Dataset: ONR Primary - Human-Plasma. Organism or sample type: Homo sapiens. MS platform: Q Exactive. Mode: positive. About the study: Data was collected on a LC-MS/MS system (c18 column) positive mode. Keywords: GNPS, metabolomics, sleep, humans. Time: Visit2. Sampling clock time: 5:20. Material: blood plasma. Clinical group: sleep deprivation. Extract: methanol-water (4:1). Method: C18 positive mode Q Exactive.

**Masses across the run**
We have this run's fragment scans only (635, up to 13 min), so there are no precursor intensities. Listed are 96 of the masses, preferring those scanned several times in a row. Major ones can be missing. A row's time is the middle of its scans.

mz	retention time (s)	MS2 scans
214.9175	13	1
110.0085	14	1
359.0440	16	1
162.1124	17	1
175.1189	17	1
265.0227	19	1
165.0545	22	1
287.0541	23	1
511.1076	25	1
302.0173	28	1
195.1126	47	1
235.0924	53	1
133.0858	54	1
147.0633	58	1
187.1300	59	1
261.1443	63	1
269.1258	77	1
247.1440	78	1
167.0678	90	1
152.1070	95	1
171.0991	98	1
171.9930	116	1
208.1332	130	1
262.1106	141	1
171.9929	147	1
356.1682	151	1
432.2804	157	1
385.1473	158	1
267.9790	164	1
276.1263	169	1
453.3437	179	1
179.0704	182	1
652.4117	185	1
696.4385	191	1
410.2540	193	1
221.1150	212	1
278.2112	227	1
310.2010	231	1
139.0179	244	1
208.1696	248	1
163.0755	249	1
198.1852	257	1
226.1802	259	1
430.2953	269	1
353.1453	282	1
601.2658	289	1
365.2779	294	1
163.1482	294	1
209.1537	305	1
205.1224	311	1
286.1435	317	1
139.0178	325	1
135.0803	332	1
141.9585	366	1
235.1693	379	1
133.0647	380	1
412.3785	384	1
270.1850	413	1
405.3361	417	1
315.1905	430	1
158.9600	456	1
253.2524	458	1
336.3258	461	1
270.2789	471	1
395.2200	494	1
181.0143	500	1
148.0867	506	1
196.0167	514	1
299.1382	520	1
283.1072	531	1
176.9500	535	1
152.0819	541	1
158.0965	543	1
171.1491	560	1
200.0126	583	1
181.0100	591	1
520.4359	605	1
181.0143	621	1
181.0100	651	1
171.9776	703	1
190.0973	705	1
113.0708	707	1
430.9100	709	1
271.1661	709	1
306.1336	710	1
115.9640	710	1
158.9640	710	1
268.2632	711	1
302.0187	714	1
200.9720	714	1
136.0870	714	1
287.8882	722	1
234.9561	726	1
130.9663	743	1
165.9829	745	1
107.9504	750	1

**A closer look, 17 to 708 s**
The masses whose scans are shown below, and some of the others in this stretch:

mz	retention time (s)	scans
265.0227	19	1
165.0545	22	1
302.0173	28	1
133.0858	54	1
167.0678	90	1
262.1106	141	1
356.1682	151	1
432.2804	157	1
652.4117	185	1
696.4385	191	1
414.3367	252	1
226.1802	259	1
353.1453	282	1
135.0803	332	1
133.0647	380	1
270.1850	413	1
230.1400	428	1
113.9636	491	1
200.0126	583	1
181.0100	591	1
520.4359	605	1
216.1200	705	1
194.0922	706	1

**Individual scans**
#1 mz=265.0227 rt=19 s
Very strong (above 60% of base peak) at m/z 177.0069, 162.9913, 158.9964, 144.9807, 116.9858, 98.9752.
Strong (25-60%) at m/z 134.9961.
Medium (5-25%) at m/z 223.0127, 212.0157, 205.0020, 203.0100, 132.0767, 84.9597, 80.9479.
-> Probably not a sample metabolite as such: calcium adduct ion, CaC7H13O8+.

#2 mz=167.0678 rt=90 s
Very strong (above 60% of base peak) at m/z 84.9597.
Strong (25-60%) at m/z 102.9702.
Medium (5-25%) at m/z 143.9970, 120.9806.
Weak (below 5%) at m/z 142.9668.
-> Reads as inorganic or metal-containing ion.

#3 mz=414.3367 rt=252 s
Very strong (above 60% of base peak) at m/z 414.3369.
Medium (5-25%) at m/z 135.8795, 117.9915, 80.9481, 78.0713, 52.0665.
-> Best ion formula, uncertain: C27H44NO2+.

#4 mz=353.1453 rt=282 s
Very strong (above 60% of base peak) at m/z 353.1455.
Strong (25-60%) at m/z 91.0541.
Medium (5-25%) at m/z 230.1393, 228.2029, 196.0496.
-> Composition C25H22P+; not identified further. A better scan would help confirm this.

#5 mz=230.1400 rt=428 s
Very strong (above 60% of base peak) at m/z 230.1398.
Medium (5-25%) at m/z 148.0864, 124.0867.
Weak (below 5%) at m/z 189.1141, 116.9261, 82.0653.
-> Best ion formula, uncertain: C12H16N5+.

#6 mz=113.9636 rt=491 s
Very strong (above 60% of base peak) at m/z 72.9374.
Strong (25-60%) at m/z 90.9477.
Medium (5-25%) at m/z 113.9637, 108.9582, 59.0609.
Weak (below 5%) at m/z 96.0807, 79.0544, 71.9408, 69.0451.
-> Probably not a sample metabolite as such: iron adduct ion, FeC2H4NO+.

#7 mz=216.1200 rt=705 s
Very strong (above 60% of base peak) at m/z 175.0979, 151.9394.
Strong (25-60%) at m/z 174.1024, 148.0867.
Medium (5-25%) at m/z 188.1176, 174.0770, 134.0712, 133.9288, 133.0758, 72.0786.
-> By mass alone: 148.0867 C8H10N3+, 134.0712 C7H8N3+, 133.0758 C8H9N2+.

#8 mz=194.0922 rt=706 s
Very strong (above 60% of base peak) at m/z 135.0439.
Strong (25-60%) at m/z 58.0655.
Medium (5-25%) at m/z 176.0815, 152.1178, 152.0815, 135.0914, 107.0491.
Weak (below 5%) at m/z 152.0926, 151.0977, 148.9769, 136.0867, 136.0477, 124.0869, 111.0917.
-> C9H12N3O2+; most likely C9H11N3O2 as [M+H]+. No structure assigned.

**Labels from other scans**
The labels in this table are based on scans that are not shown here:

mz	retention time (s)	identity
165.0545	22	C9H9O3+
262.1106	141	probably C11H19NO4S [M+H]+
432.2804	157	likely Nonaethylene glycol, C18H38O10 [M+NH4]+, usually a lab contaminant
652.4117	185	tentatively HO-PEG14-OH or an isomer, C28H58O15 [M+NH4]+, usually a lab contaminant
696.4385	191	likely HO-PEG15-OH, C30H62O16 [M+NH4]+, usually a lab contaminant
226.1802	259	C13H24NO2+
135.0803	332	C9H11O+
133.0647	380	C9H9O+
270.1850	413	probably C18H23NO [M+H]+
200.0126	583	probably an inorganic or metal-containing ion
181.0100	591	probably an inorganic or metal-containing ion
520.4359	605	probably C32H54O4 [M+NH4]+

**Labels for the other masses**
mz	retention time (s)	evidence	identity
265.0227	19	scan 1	probably a calcium adduct ion
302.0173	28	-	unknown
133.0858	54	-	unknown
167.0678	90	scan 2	probably an inorganic or metal-containing ion
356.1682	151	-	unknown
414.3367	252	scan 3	tentatively C27H44NO2+
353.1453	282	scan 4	probably C25H22P+
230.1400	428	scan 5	tentatively C12H16N5+
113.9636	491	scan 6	probably an iron adduct ion
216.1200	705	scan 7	unknown
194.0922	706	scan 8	probably C9H11N3O2 [M+H]+